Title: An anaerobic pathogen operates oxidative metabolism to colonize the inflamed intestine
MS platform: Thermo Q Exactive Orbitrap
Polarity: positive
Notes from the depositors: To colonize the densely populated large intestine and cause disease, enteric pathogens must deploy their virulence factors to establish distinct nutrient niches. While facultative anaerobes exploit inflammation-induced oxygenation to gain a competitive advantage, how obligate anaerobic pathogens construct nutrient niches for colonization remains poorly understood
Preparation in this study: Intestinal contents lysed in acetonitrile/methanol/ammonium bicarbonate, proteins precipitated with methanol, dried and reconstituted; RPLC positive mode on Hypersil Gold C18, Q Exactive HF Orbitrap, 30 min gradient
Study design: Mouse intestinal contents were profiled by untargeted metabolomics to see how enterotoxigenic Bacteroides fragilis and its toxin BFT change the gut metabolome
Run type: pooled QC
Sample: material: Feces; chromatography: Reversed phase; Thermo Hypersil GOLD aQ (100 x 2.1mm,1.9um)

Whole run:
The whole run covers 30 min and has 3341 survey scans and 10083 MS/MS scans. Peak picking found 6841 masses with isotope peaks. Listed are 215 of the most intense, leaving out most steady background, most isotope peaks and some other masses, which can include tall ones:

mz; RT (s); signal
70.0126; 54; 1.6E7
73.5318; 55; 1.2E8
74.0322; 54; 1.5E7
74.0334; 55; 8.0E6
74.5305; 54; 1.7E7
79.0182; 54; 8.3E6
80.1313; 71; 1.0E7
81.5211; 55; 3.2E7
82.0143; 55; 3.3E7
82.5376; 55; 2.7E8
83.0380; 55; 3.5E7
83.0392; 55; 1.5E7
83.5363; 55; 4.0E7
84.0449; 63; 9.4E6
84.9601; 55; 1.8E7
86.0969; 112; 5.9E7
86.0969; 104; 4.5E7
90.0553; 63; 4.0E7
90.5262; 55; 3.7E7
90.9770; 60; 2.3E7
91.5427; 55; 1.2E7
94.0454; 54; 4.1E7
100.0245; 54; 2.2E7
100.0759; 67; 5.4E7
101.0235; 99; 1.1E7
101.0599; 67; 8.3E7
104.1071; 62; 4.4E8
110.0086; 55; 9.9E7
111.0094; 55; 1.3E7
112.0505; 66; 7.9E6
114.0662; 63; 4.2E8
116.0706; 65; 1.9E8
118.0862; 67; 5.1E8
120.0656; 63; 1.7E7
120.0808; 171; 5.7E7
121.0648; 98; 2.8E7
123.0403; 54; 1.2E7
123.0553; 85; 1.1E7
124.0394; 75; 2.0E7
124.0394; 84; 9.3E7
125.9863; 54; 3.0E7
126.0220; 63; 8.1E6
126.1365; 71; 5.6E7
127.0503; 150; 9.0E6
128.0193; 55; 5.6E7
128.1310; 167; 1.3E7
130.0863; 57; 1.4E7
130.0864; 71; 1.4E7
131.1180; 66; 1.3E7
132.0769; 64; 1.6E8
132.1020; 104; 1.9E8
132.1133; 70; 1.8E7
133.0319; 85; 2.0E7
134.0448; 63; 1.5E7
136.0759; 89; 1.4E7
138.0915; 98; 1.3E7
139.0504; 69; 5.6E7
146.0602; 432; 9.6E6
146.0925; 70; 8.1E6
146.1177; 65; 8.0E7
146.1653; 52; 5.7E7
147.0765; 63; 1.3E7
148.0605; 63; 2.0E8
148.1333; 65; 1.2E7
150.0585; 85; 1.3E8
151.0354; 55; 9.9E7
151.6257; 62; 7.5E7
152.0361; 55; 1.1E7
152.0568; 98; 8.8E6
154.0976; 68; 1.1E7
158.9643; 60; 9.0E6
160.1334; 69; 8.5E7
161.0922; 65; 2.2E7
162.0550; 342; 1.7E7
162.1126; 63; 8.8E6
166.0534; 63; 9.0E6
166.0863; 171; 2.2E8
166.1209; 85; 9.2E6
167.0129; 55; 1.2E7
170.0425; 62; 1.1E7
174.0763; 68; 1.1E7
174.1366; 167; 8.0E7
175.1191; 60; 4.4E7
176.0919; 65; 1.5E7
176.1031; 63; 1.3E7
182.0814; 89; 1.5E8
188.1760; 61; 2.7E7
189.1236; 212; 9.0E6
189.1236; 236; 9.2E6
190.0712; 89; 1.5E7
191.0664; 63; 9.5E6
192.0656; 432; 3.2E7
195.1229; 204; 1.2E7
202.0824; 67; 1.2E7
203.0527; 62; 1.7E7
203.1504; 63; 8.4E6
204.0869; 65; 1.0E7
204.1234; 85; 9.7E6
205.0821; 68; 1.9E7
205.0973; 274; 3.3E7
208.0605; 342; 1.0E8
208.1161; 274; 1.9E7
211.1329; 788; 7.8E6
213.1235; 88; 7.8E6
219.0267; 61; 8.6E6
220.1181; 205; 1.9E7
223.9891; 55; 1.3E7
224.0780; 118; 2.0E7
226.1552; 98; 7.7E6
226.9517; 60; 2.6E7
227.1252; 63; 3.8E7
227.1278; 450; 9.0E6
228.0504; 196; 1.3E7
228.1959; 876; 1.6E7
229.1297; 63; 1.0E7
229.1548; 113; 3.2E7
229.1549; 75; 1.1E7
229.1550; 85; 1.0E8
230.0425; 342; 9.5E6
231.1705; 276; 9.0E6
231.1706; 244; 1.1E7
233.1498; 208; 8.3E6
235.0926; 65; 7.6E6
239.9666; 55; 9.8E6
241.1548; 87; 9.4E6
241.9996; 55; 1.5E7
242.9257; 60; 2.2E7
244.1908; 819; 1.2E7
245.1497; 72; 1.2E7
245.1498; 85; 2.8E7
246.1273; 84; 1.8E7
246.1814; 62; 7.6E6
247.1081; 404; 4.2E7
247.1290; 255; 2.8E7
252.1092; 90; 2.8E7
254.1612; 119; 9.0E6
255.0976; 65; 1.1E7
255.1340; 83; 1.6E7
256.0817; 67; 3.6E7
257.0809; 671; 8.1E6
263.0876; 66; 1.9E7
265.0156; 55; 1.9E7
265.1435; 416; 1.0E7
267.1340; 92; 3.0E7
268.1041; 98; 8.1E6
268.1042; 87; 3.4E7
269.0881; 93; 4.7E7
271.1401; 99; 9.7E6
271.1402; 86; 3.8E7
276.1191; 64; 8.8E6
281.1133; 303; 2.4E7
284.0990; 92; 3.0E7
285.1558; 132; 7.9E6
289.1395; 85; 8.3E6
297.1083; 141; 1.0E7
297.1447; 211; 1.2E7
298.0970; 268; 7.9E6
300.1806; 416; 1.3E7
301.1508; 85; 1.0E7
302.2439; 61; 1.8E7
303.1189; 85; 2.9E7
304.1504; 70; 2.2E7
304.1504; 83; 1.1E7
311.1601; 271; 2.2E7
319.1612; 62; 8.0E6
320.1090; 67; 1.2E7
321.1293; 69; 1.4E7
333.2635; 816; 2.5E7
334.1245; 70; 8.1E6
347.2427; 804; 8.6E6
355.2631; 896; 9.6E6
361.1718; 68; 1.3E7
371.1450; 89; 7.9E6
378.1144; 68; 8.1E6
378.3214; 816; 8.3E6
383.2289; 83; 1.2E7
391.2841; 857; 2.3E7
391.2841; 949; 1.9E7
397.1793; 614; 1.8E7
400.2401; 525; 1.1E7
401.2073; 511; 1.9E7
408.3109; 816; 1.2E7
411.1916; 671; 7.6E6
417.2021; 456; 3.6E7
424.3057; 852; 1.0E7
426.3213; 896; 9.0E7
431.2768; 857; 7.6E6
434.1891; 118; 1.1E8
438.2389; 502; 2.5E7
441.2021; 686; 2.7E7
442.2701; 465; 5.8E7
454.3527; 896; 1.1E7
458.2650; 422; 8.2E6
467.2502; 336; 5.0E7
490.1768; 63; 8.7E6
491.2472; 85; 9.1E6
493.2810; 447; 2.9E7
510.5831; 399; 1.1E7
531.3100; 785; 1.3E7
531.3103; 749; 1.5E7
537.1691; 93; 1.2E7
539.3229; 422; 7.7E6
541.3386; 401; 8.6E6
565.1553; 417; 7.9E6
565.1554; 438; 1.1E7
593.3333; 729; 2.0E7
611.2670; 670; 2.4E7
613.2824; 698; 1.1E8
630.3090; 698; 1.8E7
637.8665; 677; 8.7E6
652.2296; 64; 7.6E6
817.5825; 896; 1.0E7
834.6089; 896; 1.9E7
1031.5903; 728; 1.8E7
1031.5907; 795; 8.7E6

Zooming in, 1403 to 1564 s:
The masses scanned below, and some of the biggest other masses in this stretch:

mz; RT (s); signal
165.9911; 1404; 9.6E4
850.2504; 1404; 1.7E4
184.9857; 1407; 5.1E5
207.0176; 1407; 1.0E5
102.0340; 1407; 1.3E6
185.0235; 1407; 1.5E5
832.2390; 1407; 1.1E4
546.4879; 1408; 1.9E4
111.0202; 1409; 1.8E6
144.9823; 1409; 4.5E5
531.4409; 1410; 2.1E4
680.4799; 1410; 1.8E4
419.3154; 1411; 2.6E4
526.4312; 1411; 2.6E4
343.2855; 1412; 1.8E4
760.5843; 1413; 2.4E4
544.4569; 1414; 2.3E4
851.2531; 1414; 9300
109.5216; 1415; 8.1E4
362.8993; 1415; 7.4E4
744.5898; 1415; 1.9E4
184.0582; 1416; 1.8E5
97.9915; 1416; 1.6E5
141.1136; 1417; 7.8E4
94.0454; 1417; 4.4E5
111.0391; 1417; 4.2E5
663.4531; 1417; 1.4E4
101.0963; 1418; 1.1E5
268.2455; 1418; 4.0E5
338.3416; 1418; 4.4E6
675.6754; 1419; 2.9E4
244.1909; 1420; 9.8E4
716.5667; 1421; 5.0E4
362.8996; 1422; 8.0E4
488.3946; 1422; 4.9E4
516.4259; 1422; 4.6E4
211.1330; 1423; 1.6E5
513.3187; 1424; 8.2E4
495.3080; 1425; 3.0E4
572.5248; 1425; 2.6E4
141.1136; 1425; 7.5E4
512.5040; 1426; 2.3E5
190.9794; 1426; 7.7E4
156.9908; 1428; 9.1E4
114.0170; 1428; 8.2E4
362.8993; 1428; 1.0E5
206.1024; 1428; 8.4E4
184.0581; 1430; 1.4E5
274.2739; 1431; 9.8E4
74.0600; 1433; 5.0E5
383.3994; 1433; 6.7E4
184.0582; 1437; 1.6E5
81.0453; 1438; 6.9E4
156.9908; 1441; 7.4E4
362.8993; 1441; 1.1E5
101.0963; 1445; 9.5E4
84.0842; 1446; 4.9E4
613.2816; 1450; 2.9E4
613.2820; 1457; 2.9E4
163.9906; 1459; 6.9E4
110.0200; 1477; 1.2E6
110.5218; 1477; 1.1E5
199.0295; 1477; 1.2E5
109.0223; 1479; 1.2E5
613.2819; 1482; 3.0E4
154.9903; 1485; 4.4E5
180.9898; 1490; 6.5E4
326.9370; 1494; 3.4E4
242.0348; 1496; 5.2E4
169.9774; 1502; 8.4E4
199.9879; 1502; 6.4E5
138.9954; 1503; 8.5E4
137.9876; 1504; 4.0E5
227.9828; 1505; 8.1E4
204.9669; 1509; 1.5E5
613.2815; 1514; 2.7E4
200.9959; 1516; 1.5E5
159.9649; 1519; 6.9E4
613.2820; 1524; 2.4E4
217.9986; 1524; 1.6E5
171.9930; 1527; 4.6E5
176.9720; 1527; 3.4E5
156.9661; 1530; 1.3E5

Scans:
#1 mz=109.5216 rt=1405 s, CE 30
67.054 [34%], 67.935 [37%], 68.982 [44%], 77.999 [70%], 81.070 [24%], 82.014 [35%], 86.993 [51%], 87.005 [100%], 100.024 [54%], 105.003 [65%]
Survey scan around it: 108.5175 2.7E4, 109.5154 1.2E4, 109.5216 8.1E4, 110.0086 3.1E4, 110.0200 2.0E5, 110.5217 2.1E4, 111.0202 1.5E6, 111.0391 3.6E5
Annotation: No annotation. The spectrum may be mixed.

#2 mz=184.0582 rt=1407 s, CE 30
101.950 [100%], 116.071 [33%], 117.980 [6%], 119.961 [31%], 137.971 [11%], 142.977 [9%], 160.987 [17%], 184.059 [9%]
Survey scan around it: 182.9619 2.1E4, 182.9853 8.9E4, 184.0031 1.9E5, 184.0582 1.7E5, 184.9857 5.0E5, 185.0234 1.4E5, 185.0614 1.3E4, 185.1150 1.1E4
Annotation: Reads as inorganic or metal-containing ion. The spectrum may be mixed.

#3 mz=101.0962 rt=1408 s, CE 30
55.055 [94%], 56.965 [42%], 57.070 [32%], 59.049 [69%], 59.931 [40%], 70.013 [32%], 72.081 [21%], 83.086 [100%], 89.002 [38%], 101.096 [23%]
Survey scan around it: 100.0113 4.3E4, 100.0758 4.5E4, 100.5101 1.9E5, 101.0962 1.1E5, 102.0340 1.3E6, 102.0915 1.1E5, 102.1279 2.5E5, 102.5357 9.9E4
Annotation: Fragment formulas: 83.086 C6H11+, 59.049 C3H7O+, 57.070 C4H9+, 55.055 C4H7+. Likely formula C6H12O ([M+H]+, ion C6H13O+). The spectrum may be mixed.
Structure candidates for C6H12O [M+H]+, most likely first:
  Methyl isobutyl ketone, CC(=O)CC(C)C: 34%
  3-Hexen-1-ol, CCC=CCCO: 3%
  Ethyl isopropyl ketone, CCC(=O)C(C)C: 3%
  something else: 60%

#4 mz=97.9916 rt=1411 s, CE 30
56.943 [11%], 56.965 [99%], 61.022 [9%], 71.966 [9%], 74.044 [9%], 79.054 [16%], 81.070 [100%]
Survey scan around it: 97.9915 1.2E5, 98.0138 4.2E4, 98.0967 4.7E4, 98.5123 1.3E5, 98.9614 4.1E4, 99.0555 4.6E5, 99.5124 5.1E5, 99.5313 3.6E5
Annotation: Not annotated. The spectrum may be mixed.

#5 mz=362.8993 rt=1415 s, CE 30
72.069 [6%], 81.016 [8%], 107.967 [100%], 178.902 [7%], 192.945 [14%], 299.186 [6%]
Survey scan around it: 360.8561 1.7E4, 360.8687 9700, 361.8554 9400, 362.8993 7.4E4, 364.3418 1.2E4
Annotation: Reads as inorganic or metal-containing ion.

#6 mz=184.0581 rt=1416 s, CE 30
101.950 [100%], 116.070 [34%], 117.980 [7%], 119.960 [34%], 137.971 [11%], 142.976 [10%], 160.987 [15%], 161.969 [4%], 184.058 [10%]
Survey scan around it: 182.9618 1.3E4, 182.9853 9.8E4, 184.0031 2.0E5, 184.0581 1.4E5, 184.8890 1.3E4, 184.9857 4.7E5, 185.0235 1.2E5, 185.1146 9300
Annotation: Reads as inorganic or metal-containing ion. The spectrum may be mixed.

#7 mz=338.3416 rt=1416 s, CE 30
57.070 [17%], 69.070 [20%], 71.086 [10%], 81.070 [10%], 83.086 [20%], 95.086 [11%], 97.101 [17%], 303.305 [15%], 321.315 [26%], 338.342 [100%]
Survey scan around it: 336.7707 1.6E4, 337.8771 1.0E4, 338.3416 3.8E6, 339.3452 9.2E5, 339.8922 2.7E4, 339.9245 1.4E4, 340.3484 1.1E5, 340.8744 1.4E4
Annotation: Likely formula C22H43NO ([M+H]+, ion C22H44NO+). Likely class: Fatty Acyls.

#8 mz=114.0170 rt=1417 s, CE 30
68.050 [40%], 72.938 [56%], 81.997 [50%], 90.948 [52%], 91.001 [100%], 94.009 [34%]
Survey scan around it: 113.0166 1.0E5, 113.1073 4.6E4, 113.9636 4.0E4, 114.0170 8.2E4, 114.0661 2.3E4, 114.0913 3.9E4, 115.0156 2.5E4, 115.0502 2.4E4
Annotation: Reads as inorganic or metal-containing ion. A better scan would help confirm this. The spectrum may be mixed.

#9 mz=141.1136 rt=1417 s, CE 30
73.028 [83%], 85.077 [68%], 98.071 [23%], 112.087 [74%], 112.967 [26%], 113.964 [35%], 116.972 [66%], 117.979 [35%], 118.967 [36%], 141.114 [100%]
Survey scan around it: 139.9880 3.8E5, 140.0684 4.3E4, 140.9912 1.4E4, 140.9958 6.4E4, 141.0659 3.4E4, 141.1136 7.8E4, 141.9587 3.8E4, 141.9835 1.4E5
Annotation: Ion formula C6H13N4+; adduct and structure open. The spectrum may be mixed.

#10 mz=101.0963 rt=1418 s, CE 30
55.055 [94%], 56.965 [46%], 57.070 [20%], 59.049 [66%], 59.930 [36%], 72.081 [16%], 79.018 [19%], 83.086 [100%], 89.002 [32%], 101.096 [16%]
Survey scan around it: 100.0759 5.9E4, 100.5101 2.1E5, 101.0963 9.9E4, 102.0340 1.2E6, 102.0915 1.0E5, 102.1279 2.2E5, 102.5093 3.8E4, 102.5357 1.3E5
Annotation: Peaks explained: 83.086 C6H11+, 55.055 C4H7+. Likely formula C6H12O ([M+H]+, ion C6H13O+). The spectrum may be mixed.
Structure candidates for C6H12O [M+H]+, most likely first:
  Methyl isobutyl ketone, CC(=O)CC(C)C: 34%
  3-Hexen-1-ol, CCC=CCCO: 3%
  Ethyl isopropyl ketone, CCC(=O)C(C)C: 3%
  something else: 60%

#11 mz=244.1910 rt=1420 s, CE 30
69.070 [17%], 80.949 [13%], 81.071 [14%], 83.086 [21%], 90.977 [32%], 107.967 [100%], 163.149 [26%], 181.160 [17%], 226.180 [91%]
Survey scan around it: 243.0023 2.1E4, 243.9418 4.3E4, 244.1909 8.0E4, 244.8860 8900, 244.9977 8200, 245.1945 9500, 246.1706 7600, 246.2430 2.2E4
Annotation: Fragment formulas: 226.180 C13H24NO2+, 163.149 C12H19+, 83.086 C6H11+. Likely formula C13H25NO3 ([M+H]+, ion C13H26NO3+).
Structure candidates for C13H25NO3 [M+H]+, most likely first:
  N-Undecanoylglycine, CCCCCCCCCCC(=O)NCC(=O)O: 4%
  12-formamidododecanoic acid, O=CNCCCCCCCCCCCC(=O)O: 4%
  13-amino-13-oxotridecanoic acid, NC(=O)CCCCCCCCCCCC(=O)O (in silico): 4%
  something else: 88%

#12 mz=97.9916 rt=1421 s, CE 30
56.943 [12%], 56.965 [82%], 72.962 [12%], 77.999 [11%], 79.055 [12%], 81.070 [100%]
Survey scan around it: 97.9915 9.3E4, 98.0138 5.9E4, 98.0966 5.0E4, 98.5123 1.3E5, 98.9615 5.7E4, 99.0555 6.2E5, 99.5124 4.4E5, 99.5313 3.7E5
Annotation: Reads as inorganic or metal-containing ion. A better scan would help confirm this. The spectrum may be mixed.

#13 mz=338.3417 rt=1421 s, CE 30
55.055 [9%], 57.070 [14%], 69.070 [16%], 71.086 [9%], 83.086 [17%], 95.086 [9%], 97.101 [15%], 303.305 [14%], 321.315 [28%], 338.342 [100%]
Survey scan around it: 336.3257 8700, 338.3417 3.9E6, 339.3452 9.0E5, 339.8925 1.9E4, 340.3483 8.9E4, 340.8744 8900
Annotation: Likely formula C22H43NO ([M+H]+, ion C22H44NO+). Likely class: Fatty Acyls.

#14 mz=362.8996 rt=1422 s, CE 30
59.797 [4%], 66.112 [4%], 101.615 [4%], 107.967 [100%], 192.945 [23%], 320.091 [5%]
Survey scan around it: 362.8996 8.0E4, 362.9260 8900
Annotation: Likely salt cluster ion: N4O12Na5+. A better scan would help confirm this.

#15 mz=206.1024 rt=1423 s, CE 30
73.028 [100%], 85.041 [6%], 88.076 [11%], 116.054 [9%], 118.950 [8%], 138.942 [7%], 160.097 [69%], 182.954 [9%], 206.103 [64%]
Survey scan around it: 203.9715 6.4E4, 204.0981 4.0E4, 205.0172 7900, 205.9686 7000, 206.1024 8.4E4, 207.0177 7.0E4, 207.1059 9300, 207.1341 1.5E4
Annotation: Likely formula C8H15NO5 ([M+H]+, ion C8H16NO5+).
Structure candidates for C8H15NO5 [M+H]+, most likely first:
  O=COCCN(CCO)CCOC=O (in silico): 12%
  something else: 88%

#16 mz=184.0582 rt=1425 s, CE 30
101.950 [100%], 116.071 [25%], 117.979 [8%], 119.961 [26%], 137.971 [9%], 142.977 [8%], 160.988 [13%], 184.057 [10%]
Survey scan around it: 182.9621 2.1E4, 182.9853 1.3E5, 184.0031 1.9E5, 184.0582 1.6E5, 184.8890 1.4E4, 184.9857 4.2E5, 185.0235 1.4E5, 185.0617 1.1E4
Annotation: Reads as inorganic or metal-containing ion. The spectrum may be mixed.

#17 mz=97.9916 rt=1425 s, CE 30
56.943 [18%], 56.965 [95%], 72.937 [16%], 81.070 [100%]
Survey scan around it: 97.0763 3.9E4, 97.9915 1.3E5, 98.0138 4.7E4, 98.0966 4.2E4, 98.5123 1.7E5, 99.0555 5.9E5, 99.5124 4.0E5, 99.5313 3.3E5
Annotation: Reads as inorganic or metal-containing ion. A better scan would help confirm this. The spectrum may be mixed.

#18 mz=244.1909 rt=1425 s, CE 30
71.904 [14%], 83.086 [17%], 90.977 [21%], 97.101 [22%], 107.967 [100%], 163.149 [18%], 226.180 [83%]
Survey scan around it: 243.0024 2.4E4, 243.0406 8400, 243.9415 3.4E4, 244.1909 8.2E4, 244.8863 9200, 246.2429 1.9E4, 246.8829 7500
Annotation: Likely formula C13H25NO3 ([M+H]+, ion C13H26NO3+).
Structure candidates for C13H25NO3 [M+H]+, most likely first:
  N-Undecanoylglycine, CCCCCCCCCCC(=O)NCC(=O)O: 4%
  12-formamidododecanoic acid, O=CNCCCCCCCCCCCC(=O)O: 4%
  13-amino-13-oxotridecanoic acid, NC(=O)CCCCCCCCCCCC(=O)O (in silico): 4%
  something else: 88%

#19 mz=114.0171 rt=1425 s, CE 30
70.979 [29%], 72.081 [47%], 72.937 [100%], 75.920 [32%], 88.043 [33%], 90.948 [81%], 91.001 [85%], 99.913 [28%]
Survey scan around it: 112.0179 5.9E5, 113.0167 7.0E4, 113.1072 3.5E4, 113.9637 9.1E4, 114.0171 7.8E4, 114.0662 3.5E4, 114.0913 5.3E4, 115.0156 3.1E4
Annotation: Reads as inorganic or metal-containing ion. A better scan would help confirm this. The spectrum may be mixed.

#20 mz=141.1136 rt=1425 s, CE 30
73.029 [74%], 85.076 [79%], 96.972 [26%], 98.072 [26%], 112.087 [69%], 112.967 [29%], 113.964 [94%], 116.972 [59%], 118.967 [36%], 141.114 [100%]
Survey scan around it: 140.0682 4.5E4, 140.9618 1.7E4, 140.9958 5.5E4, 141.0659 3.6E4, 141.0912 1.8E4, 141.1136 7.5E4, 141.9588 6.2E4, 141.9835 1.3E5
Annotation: Fragments: 112.087 C5H10N3+, 85.076 C4H9N2+. Ion formula C6H13N4+; adduct and structure open. Much of the strong signal is not assigned to this ion. The spectrum may be mixed.

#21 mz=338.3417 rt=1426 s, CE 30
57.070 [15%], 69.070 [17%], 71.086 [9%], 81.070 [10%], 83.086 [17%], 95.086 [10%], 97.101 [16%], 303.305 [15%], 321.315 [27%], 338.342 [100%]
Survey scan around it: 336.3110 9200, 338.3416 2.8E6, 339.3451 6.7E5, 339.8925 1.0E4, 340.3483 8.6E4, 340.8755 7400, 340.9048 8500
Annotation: Likely formula C22H43NO ([M+H]+, ion C22H44NO+).

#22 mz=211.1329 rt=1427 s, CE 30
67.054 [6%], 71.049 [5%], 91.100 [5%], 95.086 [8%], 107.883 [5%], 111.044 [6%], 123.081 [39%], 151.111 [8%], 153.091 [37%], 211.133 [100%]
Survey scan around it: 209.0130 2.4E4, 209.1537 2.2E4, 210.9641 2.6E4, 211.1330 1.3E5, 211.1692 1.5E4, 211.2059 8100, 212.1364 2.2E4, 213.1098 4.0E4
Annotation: Likely formula C12H18O3 ([M+H]+, ion C12H19O3+).

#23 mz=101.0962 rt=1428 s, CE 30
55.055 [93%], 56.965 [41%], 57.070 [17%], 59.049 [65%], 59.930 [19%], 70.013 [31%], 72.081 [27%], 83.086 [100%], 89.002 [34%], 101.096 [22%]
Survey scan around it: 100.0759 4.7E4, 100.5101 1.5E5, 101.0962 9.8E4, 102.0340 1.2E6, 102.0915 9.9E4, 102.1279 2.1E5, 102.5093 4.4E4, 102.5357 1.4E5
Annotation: Likely formula C6H12O ([M+H]+, ion C6H13O+). The spectrum may be mixed.
Structure candidates for C6H12O [M+H]+, most likely first:
  Methyl isobutyl ketone, CC(=O)CC(C)C: 34%
  3-Hexen-1-ol, CCC=CCCO: 3%
  Ethyl isopropyl ketone, CCC(=O)C(C)C: 3%
  something else: 60%

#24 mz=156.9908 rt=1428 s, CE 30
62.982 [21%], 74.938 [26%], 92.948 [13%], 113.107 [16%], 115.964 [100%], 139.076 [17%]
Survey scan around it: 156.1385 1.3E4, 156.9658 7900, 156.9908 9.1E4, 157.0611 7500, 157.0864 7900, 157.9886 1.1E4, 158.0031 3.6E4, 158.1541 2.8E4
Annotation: Reads as inorganic or metal-containing ion.

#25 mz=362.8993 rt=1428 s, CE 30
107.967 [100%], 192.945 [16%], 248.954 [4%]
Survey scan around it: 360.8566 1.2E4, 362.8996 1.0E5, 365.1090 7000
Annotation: Reads as inorganic or metal-containing ion.

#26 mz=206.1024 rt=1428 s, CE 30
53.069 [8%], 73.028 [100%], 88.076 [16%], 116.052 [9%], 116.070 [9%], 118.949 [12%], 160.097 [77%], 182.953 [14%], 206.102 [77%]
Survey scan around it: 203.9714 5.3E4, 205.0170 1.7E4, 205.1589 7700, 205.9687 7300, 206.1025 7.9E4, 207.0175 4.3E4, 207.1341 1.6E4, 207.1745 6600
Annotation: Likely formula C8H15NO5 ([M+H]+, ion C8H16NO5+).
Structure candidates for C8H15NO5 [M+H]+, most likely first:
  O=COCCN(CCO)CCOC=O (in silico): 12%
  something else: 88%

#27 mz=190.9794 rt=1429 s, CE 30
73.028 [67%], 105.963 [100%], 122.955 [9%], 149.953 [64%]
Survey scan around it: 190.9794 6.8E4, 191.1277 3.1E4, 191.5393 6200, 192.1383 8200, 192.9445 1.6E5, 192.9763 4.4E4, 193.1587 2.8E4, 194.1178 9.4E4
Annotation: Reads as inorganic or metal-containing ion.

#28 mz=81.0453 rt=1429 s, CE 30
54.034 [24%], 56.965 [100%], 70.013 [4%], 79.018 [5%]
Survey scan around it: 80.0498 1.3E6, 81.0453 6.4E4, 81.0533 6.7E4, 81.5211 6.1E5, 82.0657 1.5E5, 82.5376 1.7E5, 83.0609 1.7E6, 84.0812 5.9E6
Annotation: Low-mass fragments fit 54.034 C3H4N+. The spectrum may be mixed.

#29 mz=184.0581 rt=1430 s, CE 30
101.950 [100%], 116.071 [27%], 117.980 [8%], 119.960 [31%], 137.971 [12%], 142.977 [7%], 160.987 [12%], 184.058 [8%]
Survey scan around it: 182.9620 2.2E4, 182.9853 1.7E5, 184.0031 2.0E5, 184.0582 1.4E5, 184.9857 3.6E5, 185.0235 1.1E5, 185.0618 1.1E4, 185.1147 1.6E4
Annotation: Reads as inorganic or metal-containing ion. The spectrum may be mixed.

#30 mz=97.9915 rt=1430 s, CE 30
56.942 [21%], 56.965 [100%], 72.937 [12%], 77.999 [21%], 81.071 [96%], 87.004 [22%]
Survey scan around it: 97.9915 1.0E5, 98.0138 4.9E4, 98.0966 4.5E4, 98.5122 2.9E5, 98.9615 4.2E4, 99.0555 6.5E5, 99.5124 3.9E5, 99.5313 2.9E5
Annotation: Reads as inorganic or metal-containing ion. A better scan would help confirm this. The spectrum may be mixed.

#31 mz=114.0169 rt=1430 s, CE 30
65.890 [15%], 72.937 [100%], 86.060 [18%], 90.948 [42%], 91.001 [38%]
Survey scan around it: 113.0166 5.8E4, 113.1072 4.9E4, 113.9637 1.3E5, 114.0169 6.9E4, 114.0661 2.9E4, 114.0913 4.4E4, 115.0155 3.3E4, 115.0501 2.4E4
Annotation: Reads as inorganic or metal-containing ion. The spectrum may be mixed.

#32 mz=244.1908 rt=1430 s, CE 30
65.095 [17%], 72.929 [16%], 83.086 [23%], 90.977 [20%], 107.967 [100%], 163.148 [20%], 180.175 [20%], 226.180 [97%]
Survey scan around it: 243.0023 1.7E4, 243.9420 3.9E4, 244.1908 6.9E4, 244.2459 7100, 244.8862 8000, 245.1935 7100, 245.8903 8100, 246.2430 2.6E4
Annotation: Likely formula C13H25NO3 ([M+H]+, ion C13H26NO3+).
Structure candidates for C13H25NO3 [M+H]+, most likely first:
  N-Undecanoylglycine, CCCCCCCCCCC(=O)NCC(=O)O: 4%
  12-formamidododecanoic acid, O=CNCCCCCCCCCCCC(=O)O: 4%
  13-amino-13-oxotridecanoic acid, NC(=O)CCCCCCCCCCCC(=O)O (in silico): 4%
  something else: 88%

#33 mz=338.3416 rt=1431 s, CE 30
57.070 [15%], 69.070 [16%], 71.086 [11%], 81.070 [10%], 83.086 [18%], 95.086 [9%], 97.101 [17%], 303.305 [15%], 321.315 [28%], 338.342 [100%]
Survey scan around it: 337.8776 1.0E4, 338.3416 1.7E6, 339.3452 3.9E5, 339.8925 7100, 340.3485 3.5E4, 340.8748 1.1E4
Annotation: Likely formula C22H43NO ([M+H]+, ion C22H44NO+).

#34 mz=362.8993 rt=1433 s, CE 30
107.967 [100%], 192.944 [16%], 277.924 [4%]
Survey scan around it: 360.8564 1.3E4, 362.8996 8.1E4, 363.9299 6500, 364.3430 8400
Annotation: Likely salt cluster ion: N4O12Na5+.

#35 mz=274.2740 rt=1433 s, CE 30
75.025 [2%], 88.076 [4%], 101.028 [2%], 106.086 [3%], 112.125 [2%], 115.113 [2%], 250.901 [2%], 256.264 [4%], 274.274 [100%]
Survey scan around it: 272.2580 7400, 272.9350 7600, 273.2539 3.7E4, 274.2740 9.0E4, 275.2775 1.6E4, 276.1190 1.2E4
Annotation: Tentatively Lauryldiethanolamine, CCCCCCCCCCCCN(CCO)CCO or a related isomer (C16H35NO2, [M+H]+).

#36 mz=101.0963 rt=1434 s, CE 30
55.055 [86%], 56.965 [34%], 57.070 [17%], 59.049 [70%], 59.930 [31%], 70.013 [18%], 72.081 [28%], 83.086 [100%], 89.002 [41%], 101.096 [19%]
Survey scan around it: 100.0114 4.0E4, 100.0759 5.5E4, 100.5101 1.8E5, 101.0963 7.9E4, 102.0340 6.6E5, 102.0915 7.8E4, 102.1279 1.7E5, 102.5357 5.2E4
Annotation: Likely formula C6H12O ([M+H]+, ion C6H13O+). The spectrum may be mixed.
Structure candidates for C6H12O [M+H]+, most likely first:
  Methyl isobutyl ketone, CC(=O)CC(C)C: 34%
  3-Hexen-1-ol, CCC=CCCO: 3%
  Ethyl isopropyl ketone, CCC(=O)C(C)C: 3%
  something else: 60%

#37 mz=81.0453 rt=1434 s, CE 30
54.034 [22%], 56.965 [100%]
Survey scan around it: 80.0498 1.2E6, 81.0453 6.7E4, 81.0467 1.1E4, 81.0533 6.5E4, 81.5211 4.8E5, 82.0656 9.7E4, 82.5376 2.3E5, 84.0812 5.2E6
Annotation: Low-mass fragments fit 54.034 C3H4N+. The spectrum may be mixed.

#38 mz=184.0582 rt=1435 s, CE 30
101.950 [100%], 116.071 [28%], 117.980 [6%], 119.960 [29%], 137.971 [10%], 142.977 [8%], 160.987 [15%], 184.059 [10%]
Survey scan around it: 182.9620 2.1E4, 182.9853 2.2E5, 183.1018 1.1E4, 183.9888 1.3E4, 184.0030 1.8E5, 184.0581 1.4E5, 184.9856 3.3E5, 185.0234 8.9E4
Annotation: Reads as inorganic or metal-containing ion. The spectrum may be mixed.

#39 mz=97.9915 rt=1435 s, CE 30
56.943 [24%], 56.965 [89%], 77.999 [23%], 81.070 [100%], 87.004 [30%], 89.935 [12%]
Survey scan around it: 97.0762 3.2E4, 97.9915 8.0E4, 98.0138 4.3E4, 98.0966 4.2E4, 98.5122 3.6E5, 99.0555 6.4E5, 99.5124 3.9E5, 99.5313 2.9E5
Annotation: Reads as inorganic or metal-containing ion. A better scan would help confirm this. The spectrum may be mixed.

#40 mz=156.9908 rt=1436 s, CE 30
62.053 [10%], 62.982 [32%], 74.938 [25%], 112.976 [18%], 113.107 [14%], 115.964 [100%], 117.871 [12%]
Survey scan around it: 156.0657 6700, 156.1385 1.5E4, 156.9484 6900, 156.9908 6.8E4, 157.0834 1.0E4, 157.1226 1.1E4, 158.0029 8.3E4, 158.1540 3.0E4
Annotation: Reads as inorganic or metal-containing ion.

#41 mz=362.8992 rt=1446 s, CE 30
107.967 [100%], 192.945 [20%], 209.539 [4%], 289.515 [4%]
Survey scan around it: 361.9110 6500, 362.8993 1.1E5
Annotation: Likely salt cluster ion: N4O12Na5+.

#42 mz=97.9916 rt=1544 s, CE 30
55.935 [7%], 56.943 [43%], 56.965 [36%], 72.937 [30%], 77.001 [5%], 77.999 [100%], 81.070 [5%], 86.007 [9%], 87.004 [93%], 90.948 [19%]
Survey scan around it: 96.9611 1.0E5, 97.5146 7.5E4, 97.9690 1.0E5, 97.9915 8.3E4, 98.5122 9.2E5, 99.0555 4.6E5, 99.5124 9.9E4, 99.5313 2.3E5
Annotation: Likely magnesium adduct ion: MgC2H4NS+. The spectrum may be mixed.

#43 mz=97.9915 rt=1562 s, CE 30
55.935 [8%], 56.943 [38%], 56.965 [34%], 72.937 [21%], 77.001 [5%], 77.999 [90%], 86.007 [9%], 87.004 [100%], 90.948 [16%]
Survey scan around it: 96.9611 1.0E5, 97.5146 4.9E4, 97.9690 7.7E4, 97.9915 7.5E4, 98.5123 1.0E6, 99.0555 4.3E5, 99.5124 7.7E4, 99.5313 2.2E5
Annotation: Likely magnesium adduct ion: MgC2H4NS+. The spectrum may be mixed.

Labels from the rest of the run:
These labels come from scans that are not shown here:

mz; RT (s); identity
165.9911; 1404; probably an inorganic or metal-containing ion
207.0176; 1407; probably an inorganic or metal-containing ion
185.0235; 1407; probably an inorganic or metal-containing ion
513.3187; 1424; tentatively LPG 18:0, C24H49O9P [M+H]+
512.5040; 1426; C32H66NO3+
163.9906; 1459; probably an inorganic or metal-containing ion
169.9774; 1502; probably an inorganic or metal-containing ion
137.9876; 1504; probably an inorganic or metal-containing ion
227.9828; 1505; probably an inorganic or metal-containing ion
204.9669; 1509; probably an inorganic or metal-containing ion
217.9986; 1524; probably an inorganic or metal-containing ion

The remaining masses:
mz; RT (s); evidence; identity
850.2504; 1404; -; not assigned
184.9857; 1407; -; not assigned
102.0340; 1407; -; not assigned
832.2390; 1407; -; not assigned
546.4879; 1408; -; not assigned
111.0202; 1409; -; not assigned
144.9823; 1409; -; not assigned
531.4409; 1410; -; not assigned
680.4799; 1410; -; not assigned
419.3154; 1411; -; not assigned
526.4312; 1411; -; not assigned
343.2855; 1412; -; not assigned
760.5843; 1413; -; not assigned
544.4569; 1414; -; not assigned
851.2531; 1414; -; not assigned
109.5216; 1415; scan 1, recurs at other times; not assigned (perhaps background, or a peak's tail)
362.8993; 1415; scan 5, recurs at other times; probably an inorganic or metal-containing ion (perhaps background, or a peak's tail)
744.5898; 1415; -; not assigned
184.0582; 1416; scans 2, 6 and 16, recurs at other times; probably an inorganic or metal-containing ion (perhaps background, or a peak's tail)
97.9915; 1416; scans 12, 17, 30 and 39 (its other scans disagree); probably an inorganic or metal-containing ion
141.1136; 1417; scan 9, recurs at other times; probably C6H13N4+ (the spectrum may be mixed) (perhaps background, or a peak's tail)
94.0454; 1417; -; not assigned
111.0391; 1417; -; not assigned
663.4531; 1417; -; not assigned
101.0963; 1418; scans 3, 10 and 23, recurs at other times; probably C6H12O [M+H]+ (the spectrum may be mixed) (perhaps background, or a peak's tail)
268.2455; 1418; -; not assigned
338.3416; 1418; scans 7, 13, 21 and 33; probably C22H43NO [M+H]+
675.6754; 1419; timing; probably [2M+H]+ of the molecule that gives 338.3416 (C22H43NO)
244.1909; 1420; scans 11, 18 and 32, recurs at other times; probably C13H25NO3 [M+H]+ (perhaps background, or a peak's tail)
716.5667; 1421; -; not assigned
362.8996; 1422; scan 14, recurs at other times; probably a salt cluster ion (perhaps background, or a peak's tail)
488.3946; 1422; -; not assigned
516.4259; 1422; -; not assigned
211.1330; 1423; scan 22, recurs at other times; probably C12H18O3 [M+H]+ (perhaps background, or a peak's tail)
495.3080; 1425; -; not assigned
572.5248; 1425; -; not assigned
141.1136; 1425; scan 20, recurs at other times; probably C6H13N4+ (the spectrum may be mixed) (perhaps background, or a peak's tail)
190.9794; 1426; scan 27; probably an inorganic or metal-containing ion
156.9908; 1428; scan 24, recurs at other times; probably an inorganic or metal-containing ion (perhaps background, or a peak's tail)
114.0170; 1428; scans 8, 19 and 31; probably an inorganic or metal-containing ion
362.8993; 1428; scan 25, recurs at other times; probably an inorganic or metal-containing ion (perhaps background, or a peak's tail)
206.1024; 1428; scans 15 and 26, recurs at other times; probably C8H15NO5 [M+H]+ (perhaps background, or a peak's tail)
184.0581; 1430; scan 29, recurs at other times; probably an inorganic or metal-containing ion (perhaps background, or a peak's tail)
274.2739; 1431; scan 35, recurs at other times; tentatively Lauryldiethanolamine or an isomer, C16H35NO2 [M+H]+, usually a lab contaminant (perhaps background, or a peak's tail)
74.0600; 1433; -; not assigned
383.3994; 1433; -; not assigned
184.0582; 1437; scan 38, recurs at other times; probably an inorganic or metal-containing ion (perhaps background, or a peak's tail)
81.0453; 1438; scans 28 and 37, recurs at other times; not assigned (perhaps background, or a peak's tail)
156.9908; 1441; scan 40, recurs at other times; probably an inorganic or metal-containing ion (perhaps background, or a peak's tail)
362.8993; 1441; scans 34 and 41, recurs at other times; probably a salt cluster ion (perhaps background, or a peak's tail)
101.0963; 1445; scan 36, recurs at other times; probably C6H12O [M+H]+ (the spectrum may be mixed) (perhaps background, or a peak's tail)
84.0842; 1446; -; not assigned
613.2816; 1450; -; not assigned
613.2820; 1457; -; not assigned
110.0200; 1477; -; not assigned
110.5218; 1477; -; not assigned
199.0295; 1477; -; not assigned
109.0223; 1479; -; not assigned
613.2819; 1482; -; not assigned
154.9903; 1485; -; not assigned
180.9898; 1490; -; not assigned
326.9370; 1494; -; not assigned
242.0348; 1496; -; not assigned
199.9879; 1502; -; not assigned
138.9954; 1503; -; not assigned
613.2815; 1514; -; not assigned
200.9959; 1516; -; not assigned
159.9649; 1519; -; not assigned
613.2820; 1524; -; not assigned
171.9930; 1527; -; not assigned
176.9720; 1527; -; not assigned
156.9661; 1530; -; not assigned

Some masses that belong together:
- At 1418 s, 2 masses probably come from one molecule, C22H43NO: 338.3416 [M+H]+ and 675.6754 [2M+H]+.